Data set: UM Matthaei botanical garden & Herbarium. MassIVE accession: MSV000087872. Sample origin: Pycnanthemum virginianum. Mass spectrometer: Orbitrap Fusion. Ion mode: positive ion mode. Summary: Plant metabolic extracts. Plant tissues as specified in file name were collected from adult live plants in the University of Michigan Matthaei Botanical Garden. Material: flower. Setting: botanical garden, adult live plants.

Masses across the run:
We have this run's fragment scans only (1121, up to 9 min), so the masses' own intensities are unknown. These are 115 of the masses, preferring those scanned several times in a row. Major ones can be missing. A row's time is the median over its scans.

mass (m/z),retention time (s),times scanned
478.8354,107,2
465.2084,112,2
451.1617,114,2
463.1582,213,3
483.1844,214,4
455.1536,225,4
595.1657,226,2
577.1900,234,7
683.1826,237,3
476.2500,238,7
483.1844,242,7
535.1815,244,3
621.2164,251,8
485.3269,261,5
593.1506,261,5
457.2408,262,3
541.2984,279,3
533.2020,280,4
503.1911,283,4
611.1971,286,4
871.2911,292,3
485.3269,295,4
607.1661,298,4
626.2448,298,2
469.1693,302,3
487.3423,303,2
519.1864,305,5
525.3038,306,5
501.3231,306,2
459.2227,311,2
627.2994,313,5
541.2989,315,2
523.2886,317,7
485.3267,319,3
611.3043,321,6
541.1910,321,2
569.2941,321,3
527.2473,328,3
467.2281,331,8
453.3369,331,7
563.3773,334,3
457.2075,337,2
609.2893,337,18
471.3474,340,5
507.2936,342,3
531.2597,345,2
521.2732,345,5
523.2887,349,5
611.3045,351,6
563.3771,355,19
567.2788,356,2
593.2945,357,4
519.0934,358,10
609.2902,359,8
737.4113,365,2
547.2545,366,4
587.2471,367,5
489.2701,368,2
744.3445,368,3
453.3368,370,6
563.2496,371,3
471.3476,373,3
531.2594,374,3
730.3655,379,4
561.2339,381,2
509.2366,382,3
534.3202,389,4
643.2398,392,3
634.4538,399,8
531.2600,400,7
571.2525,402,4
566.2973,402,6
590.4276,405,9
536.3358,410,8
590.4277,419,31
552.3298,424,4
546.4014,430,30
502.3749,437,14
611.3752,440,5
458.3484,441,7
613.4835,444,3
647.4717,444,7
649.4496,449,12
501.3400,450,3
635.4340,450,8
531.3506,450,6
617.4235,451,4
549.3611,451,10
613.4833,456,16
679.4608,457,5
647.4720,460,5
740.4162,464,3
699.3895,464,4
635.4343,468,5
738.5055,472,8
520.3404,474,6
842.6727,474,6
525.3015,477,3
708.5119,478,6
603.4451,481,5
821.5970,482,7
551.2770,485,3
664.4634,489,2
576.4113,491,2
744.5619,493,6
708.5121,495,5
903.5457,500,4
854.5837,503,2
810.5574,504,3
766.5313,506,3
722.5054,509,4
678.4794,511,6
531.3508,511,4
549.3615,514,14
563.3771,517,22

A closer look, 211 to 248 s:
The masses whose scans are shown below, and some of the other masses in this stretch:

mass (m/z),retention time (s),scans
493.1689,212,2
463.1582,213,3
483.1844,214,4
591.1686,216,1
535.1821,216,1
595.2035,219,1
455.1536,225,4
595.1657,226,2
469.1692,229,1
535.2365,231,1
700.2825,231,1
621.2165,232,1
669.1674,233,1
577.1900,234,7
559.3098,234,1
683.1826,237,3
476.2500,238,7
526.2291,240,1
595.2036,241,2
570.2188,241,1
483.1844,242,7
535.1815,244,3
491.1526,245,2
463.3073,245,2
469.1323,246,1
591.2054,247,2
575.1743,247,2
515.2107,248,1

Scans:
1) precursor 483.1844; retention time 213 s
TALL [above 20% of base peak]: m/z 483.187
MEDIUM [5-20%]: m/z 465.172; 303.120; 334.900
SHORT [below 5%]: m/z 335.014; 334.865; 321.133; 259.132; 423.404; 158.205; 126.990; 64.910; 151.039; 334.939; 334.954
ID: Composition C21H32NaO11+; not identified further. This scan alone may not settle the call.

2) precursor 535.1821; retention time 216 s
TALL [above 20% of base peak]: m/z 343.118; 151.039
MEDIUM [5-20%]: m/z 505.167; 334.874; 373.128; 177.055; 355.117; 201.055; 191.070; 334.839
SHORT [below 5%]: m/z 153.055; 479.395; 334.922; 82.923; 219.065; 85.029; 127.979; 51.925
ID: Composition C26H31O12+; not identified further. (p = 0.99).
Peak assignments:
m/z 151.039 C8H7O3+
m/z 153.055 C8H9O3+
m/z 177.055 C10H9O3+
m/z 191.070 C11H11O3+
m/z 201.055 C12H9O3+
m/z 343.118 C19H19O6+ (loss of C7H12O6)
m/z 355.117 C20H19O6+ (loss of C6H12O6)
m/z 373.128 C20H21O7+ (loss of C6H10O5)

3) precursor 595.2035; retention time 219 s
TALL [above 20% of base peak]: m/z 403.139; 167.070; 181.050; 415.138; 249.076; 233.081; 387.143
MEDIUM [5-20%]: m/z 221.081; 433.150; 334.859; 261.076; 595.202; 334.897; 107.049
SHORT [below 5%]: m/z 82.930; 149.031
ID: Composition C28H35O14+; not identified further. (p = 1.00).
Peak assignments:
m/z 107.049 C7H7O+
m/z 167.070 C9H11O3+
m/z 181.050 C9H9O4+
m/z 221.081 C12H13O4+
m/z 233.081 C13H13O4+
m/z 249.076 C13H13O5+
m/z 261.076 C14H13O5+
m/z 387.143 C21H23O7+
m/z 403.139 C21H23O8+ (loss of C7H12O6)
m/z 415.138 C22H23O8+ (loss of C6H12O6)
m/z 433.150 C22H25O9+ (loss of C6H10O5)
m/z 595.202 C28H35O14+ (precursor)

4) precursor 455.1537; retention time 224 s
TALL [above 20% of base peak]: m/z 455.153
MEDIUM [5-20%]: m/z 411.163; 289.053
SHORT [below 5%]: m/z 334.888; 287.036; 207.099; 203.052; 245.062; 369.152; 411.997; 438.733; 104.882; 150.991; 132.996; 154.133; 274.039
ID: C19H28NaO11+; most likely C19H28O11 as [M+Na]+. No structure assigned. (p = 0.92).
Peak assignments:
m/z 203.052 C6H12NaO6+
m/z 207.099 C10H16NaO3+
m/z 289.053 C9H14NaO9+ (loss of C10H14O2)
m/z 369.152 C16H26NaO8+ (loss of C3H2O3)
m/z 411.163 C18H28NaO9+ (loss of CO2)
m/z 455.153 C19H28NaO11+ (precursor)

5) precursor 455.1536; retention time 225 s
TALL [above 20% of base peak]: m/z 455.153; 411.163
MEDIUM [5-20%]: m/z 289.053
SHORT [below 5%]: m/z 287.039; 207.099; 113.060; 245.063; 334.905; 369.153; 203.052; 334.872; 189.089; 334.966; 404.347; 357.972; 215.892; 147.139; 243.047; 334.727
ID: C19H28NaO11+; most likely C19H28O11 as [M+Na]+. No structure assigned. (p = 0.93).
Peak assignments:
m/z 113.060 C6H9O2+
m/z 189.089 C10H14NaO2+
m/z 203.052 C6H12NaO6+
m/z 207.099 C10H16NaO3+
m/z 245.063 C8H14NaO7+
m/z 289.053 C9H14NaO9+ (loss of C10H14O2)
m/z 369.153 C16H26NaO8+ (loss of C3H2O3)
m/z 411.163 C18H28NaO9+ (loss of CO2)
m/z 455.153 C19H28NaO11+ (precursor)

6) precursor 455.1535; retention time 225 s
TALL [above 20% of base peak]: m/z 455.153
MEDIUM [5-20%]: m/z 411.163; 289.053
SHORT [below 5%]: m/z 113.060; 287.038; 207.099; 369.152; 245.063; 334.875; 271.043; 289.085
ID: C19H28NaO11+; most likely C19H28O11 as [M+Na]+. No structure assigned. (p = 0.94).
Peak assignments:
m/z 113.060 C6H9O2+
m/z 207.099 C10H16NaO3+
m/z 245.063 C8H14NaO7+
m/z 287.038 C9H12NaO9+ (loss of C10H16O2)
m/z 289.053 C9H14NaO9+ (loss of C10H14O2)
m/z 369.152 C16H26NaO8+ (loss of C3H2O3)
m/z 411.163 C18H28NaO9+ (loss of CO2)
m/z 455.153 C19H28NaO11+ (precursor)

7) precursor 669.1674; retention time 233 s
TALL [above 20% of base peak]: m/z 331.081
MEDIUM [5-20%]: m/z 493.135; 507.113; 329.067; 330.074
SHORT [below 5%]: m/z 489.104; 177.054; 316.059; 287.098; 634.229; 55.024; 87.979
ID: Tentatively COc1cc(-c2cc(=O)c3c(O)cc(OC4OC(C(=O)O)C(O)C(O)C4O)cc3o2)cc(OC)c1OC1OC(CO)C(O)C(O)C1O or a related isomer (C29H32O18, [M+H]+). (p = 0.67).
Peak assignments:
m/z 329.067 C17H13O7+
m/z 331.081 C17H15O7+
m/z 493.135 C23H25O12+ (loss of C6H8O6)
m/z 507.113 C23H23O13+ (loss of C6H10O5)

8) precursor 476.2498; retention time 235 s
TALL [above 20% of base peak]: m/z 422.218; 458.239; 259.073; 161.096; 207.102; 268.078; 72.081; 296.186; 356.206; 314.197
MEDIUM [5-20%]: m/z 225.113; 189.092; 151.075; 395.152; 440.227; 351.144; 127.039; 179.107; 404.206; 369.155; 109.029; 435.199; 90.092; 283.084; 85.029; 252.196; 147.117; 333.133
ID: C22H38NO10+; most likely C22H37NO10 as [M+H]+. No structure assigned. (p = 0.78).
Peak assignments:
m/z 72.081 C4H10N+
m/z 85.029 C4H5O2+
m/z 90.092 C4H12NO+
m/z 109.029 C6H5O2+
m/z 127.039 C6H7O3+
m/z 147.117 C11H15+
m/z 151.075 C9H11O2+
m/z 161.096 C11H13O+
m/z 179.107 C11H15O2+
m/z 207.102 C12H15O3+
m/z 225.113 C12H17O4+
m/z 252.196 C15H26NO2+
m/z 296.186 C16H26NO4+ (loss of C6H12O6)
m/z 314.197 C16H28NO5+ (loss of C6H10O5)
m/z 404.206 C22H30NO6+
m/z 422.218 C22H32NO7+ (loss of 3 H2O)
m/z 440.227 C22H34NO8+ (loss of 2 H2O)
m/z 458.239 C22H36NO9+ (loss of H2O)

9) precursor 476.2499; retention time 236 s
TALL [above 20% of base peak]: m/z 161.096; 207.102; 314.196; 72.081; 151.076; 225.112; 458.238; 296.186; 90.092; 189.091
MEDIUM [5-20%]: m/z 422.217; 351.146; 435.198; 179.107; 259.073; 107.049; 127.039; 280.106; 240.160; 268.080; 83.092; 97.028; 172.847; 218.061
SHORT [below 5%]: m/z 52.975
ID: Composition C22H38NO10+; not identified further. (p = 0.99).
Peak assignments:
m/z 72.081 C4H10N+
m/z 90.092 C4H12NO+
m/z 97.028 C5H5O2+
m/z 107.049 C7H7O+
m/z 127.039 C6H7O3+
m/z 151.076 C9H11O2+
m/z 161.096 C11H13O+
m/z 179.107 C11H15O2+
m/z 189.091 C12H13O2+
m/z 207.102 C12H15O3+
m/z 218.061 C15H8NO+
m/z 225.112 C12H17O4+
m/z 240.160 C13H22NO3+
m/z 296.186 C16H26NO4+ (loss of C6H12O6)
m/z 314.196 C16H28NO5+ (loss of C6H10O5)
m/z 422.217 C22H32NO7+ (loss of 3 H2O)
m/z 458.238 C22H36NO9+ (loss of H2O)

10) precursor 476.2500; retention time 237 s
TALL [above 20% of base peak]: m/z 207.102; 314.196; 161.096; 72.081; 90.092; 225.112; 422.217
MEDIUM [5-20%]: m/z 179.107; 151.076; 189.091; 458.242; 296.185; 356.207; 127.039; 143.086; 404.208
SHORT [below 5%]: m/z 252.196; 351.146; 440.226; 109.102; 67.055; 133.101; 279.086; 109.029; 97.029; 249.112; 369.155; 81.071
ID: Composition C22H38NO10+; not identified further. (p = 0.99).
Peak assignments:
m/z 67.055 C5H7+
m/z 72.081 C4H10N+
m/z 90.092 C4H12NO+
m/z 109.102 C8H13+
m/z 127.039 C6H7O3+
m/z 133.101 C10H13+
m/z 143.086 C11H11+
m/z 151.076 C9H11O2+
m/z 161.096 C11H13O+
m/z 179.107 C11H15O2+
m/z 189.091 C12H13O2+
m/z 207.102 C12H15O3+
m/z 225.112 C12H17O4+
m/z 252.196 C15H26NO2+
m/z 296.185 C16H26NO4+ (loss of C6H12O6)
m/z 314.196 C16H28NO5+ (loss of C6H10O5)
m/z 356.207 C18H30NO6+ (loss of C4H8O4)
m/z 404.208 C22H30NO6+
m/z 422.217 C22H32NO7+ (loss of 3 H2O)

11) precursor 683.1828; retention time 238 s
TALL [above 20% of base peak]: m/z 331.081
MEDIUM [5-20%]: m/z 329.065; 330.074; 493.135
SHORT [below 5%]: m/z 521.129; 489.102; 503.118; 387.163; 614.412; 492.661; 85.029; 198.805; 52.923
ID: C30H35O18+; most likely C30H34O18 as [M+H]+. No structure assigned. (p = 0.78).
Peak assignments:
m/z 329.065 C17H13O7+
m/z 330.074 C17H14O7+•
m/z 331.081 C17H15O7+
m/z 493.135 C23H25O12+ (loss of C7H10O6)

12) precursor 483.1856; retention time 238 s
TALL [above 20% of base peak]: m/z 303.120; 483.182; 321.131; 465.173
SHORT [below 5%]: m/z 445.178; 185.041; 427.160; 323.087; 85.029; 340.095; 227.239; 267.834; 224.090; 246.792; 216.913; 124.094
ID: C21H32NaO11+; most likely C21H32O11 as [M+Na]+. No structure assigned. (p = 0.96).
Peak assignments:
m/z 303.120 C15H20NaO5+ (loss of C6H12O6)
m/z 321.131 C15H22NaO6+ (loss of C6H10O5)
m/z 465.173 C21H30NaO10+ (loss of H2O)
m/z 483.182 C21H32NaO11+ (precursor)

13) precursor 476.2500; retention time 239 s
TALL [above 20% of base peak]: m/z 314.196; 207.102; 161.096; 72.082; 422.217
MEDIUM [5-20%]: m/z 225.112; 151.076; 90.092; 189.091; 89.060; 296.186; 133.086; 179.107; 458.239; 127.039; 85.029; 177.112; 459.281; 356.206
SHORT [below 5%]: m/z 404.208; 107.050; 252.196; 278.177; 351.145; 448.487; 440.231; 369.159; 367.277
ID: Composition C22H38NO10+; not identified further. (p = 0.99).
Peak assignments:
m/z 72.082 C4H10N+
m/z 85.029 C4H5O2+
m/z 89.060 C4H9O2+
m/z 90.092 C4H12NO+
m/z 127.039 C6H7O3+
m/z 133.086 C6H13O3+
m/z 151.076 C9H11O2+
m/z 161.096 C11H13O+
m/z 177.112 C8H17O4+
m/z 179.107 C11H15O2+
m/z 189.091 C12H13O2+
m/z 207.102 C12H15O3+
m/z 225.112 C12H17O4+
m/z 296.186 C16H26NO4+ (loss of C6H12O6)
m/z 314.196 C16H28NO5+ (loss of C6H10O5)
m/z 404.208 C22H30NO6+
m/z 422.217 C22H32NO7+ (loss of 3 H2O)
m/z 458.239 C22H36NO9+ (loss of H2O)

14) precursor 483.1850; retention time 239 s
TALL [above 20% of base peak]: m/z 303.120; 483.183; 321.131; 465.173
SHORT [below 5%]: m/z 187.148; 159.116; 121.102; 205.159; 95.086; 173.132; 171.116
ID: C21H32NaO11+; most likely C21H32O11 as [M+Na]+. No structure assigned. (p = 0.97).
Peak assignments:
m/z 303.120 C15H20NaO5+ (loss of C6H12O6)
m/z 321.131 C15H22NaO6+ (loss of C6H10O5)
m/z 465.173 C21H30NaO10+ (loss of H2O)
m/z 483.183 C21H32NaO11+ (precursor)

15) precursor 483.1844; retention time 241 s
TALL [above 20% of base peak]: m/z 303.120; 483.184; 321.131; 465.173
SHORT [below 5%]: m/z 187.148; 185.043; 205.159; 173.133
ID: C21H32NaO11+; most likely C21H32O11 as [M+Na]+. No structure assigned. (p = 0.97).
Peak assignments:
m/z 303.120 C15H20NaO5+ (loss of C6H12O6)
m/z 321.131 C15H22NaO6+ (loss of C6H10O5)
m/z 465.173 C21H30NaO10+ (loss of H2O)
m/z 483.184 C21H32NaO11+ (precursor)

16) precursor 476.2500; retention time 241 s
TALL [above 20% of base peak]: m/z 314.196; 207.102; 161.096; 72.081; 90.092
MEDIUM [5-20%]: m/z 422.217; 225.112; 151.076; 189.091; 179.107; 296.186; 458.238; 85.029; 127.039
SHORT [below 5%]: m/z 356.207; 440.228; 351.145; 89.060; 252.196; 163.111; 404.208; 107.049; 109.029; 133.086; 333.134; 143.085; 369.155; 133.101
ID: Composition C22H38NO10+; not identified further. (p = 0.99).
Peak assignments:
m/z 72.081 C4H10N+
m/z 85.029 C4H5O2+
m/z 90.092 C4H12NO+
m/z 127.039 C6H7O3+
m/z 151.076 C9H11O2+
m/z 161.096 C11H13O+
m/z 179.107 C11H15O2+
m/z 189.091 C12H13O2+
m/z 207.102 C12H15O3+
m/z 225.112 C12H17O4+
m/z 296.186 C16H26NO4+ (loss of C6H12O6)
m/z 314.196 C16H28NO5+ (loss of C6H10O5)
m/z 356.207 C18H30NO6+ (loss of C4H8O4)
m/z 422.217 C22H32NO7+ (loss of 3 H2O)
m/z 458.238 C22H36NO9+ (loss of H2O)

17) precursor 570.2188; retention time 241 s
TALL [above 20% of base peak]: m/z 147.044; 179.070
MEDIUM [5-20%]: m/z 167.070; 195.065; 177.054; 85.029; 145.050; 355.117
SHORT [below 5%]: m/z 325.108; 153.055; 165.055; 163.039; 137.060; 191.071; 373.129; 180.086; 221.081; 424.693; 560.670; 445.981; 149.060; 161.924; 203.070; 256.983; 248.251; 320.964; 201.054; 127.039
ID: [M+NH4]+, C26H32O13, COc1cc(C2OCC3(O)C(c4ccc(OC5OC(CO)C(O)C(O)C5O)c(OC)c4)OCC23O)ccc1O, Prinsepiol-4-O-Beta-D-Glucopyranoside [level 2] A positional isomer or stereoisomer could give the same spectrum.
Peak assignments:
m/z 85.029 C4H5O2+
m/z 137.060 C8H9O2+
m/z 145.050 C6H9O4+
m/z 147.044 C9H7O2+
m/z 153.055 C8H9O3+
m/z 167.070 C9H11O3+
m/z 177.054 C10H9O3+
m/z 179.070 C10H11O3+
m/z 180.086 C6H14NO5+
m/z 191.071 C11H11O3+
m/z 195.065 C10H11O4+
m/z 203.070 C12H11O3+
m/z 221.081 C12H13O4+
m/z 373.129 C20H21O7+ (loss of C6H15NO6)

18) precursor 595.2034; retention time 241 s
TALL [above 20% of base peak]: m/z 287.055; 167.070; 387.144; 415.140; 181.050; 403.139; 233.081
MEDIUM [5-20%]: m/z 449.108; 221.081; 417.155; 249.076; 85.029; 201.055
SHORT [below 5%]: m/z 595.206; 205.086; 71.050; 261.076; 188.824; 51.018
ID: Composition C28H35O14+; not identified further. (p = 1.00). Class: Lignan glycosides.
Peak assignments:
m/z 85.029 C4H5O2+
m/z 167.070 C9H11O3+
m/z 181.050 C9H9O4+
m/z 201.055 C12H9O3+
m/z 205.086 C12H13O3+
m/z 221.081 C12H13O4+
m/z 233.081 C13H13O4+
m/z 249.076 C13H13O5+
m/z 287.055 C15H11O6+
m/z 387.144 C21H23O7+
m/z 403.139 C21H23O8+ (loss of C7H12O6)
m/z 415.140 C22H23O8+ (loss of C6H12O6)
m/z 417.155 C22H25O8+ (loss of C6H10O6)
m/z 449.108 C21H21O11+ (loss of C7H14O3)
m/z 595.206 C28H35O14+ (precursor)

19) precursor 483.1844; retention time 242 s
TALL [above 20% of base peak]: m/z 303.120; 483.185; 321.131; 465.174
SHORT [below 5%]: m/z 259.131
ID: C21H32NaO11+; most likely C21H32O11 as [M+Na]+. No structure assigned. (p = 0.97).
Peak assignments:
m/z 303.120 C15H20NaO5+ (loss of C6H12O6)
m/z 321.131 C15H22NaO6+ (loss of C6H10O5)
m/z 465.174 C21H30NaO10+ (loss of H2O)
m/z 483.185 C21H32NaO11+ (precursor)

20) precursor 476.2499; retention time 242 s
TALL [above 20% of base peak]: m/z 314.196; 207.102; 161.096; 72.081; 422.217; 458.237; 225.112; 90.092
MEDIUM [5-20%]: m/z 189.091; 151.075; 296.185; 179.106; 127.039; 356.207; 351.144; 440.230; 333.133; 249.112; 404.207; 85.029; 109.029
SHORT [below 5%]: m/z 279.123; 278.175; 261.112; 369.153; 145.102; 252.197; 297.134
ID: Composition C22H38NO10+; not identified further. (p = 0.99).
Peak assignments:
m/z 72.081 C4H10N+
m/z 85.029 C4H5O2+
m/z 90.092 C4H12NO+
m/z 109.029 C6H5O2+
m/z 127.039 C6H7O3+
m/z 151.075 C9H11O2+
m/z 161.096 C11H13O+
m/z 179.106 C11H15O2+
m/z 189.091 C12H13O2+
m/z 207.102 C12H15O3+
m/z 225.112 C12H17O4+
m/z 249.112 C14H17O4+
m/z 261.112 C15H17O4+
m/z 278.175 C16H24NO3+ (loss of C6H14O7)
m/z 296.185 C16H26NO4+ (loss of C6H12O6)
m/z 314.196 C16H28NO5+ (loss of C6H10O5)
m/z 356.207 C18H30NO6+ (loss of C4H8O4)
m/z 404.207 C22H30NO6+
m/z 422.217 C22H32NO7+ (loss of 3 H2O)
m/z 440.230 C22H34NO8+ (loss of 2 H2O)

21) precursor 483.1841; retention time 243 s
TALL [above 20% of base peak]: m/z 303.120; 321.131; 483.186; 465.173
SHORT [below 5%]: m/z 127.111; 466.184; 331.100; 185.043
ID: C21H32NaO11+; most likely C21H32O11 as [M+Na]+. No structure assigned. (p = 0.97).
Peak assignments:
m/z 303.120 C15H20NaO5+ (loss of C6H12O6)
m/z 321.131 C15H22NaO6+ (loss of C6H10O5)
m/z 465.173 C21H30NaO10+ (loss of H2O)
m/z 483.186 C21H32NaO11+ (precursor)

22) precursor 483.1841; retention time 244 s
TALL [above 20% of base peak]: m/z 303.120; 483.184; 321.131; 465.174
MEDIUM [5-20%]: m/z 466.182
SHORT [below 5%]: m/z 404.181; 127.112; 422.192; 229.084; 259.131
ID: C21H32NaO11+; most likely C21H32O11 as [M+Na]+. No structure assigned. (p = 0.97).
Peak assignments:
m/z 303.120 C15H20NaO5+ (loss of C6H12O6)
m/z 321.131 C15H22NaO6+ (loss of C6H10O5)
m/z 465.174 C21H30NaO10+ (loss of H2O)
m/z 483.184 C21H32NaO11+ (precursor)

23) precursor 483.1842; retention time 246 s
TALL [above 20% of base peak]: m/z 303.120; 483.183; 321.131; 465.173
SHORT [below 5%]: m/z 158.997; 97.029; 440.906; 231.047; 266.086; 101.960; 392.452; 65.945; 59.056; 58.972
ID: C21H32NaO11+; most likely C21H32O11 as [M+Na]+. No structure assigned. (p = 0.97).
Peak assignments:
m/z 303.120 C15H20NaO5+ (loss of C6H12O6)
m/z 321.131 C15H22NaO6+ (loss of C6H10O5)
m/z 465.173 C21H30NaO10+ (loss of H2O)
m/z 483.183 C21H32NaO11+ (precursor)

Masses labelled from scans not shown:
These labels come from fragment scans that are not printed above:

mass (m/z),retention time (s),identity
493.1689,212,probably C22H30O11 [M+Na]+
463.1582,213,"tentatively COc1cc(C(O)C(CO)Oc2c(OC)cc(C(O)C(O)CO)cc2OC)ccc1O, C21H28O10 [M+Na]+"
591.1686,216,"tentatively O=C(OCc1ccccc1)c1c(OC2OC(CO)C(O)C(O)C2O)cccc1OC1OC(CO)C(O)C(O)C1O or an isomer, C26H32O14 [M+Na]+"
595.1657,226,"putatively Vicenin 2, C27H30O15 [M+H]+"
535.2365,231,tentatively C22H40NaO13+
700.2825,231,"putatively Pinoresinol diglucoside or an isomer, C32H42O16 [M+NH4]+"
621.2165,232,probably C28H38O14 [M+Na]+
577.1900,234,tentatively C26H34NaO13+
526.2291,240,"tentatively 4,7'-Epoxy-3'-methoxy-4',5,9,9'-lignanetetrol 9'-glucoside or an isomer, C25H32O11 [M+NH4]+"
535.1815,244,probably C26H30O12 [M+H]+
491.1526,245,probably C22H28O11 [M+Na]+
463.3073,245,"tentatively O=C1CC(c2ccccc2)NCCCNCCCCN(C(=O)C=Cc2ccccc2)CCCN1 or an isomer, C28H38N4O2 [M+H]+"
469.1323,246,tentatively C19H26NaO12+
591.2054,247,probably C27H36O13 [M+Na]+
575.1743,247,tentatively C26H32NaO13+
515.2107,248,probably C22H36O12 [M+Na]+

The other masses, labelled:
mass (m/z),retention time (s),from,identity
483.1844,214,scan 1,probably C21H32NaO11+
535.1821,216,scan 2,C26H31O12+
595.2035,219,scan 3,C28H35O14+
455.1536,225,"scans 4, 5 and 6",probably C19H28O11 [M+Na]+
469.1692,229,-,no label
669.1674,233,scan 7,"tentatively COc1cc(-c2cc(=O)c3c(O)cc(OC4OC(C(=O)O)C(O)C(O)C4O)cc3o2)cc(OC)c1OC1OC(CO)C(O)C(O)C1O or an isomer, C29H32O18 [M+H]+"
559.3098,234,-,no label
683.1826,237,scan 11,probably C30H34O18 [M+H]+
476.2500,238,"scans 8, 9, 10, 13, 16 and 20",probably C22H37NO10 [M+H]+
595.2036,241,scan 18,C28H35O14+
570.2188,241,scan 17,"putatively Prinsepiol-4-O-Beta-D-Glucopyranoside or an isomer, C26H32O13 [M+NH4]+"
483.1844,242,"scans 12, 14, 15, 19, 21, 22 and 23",probably C21H32O11 [M+Na]+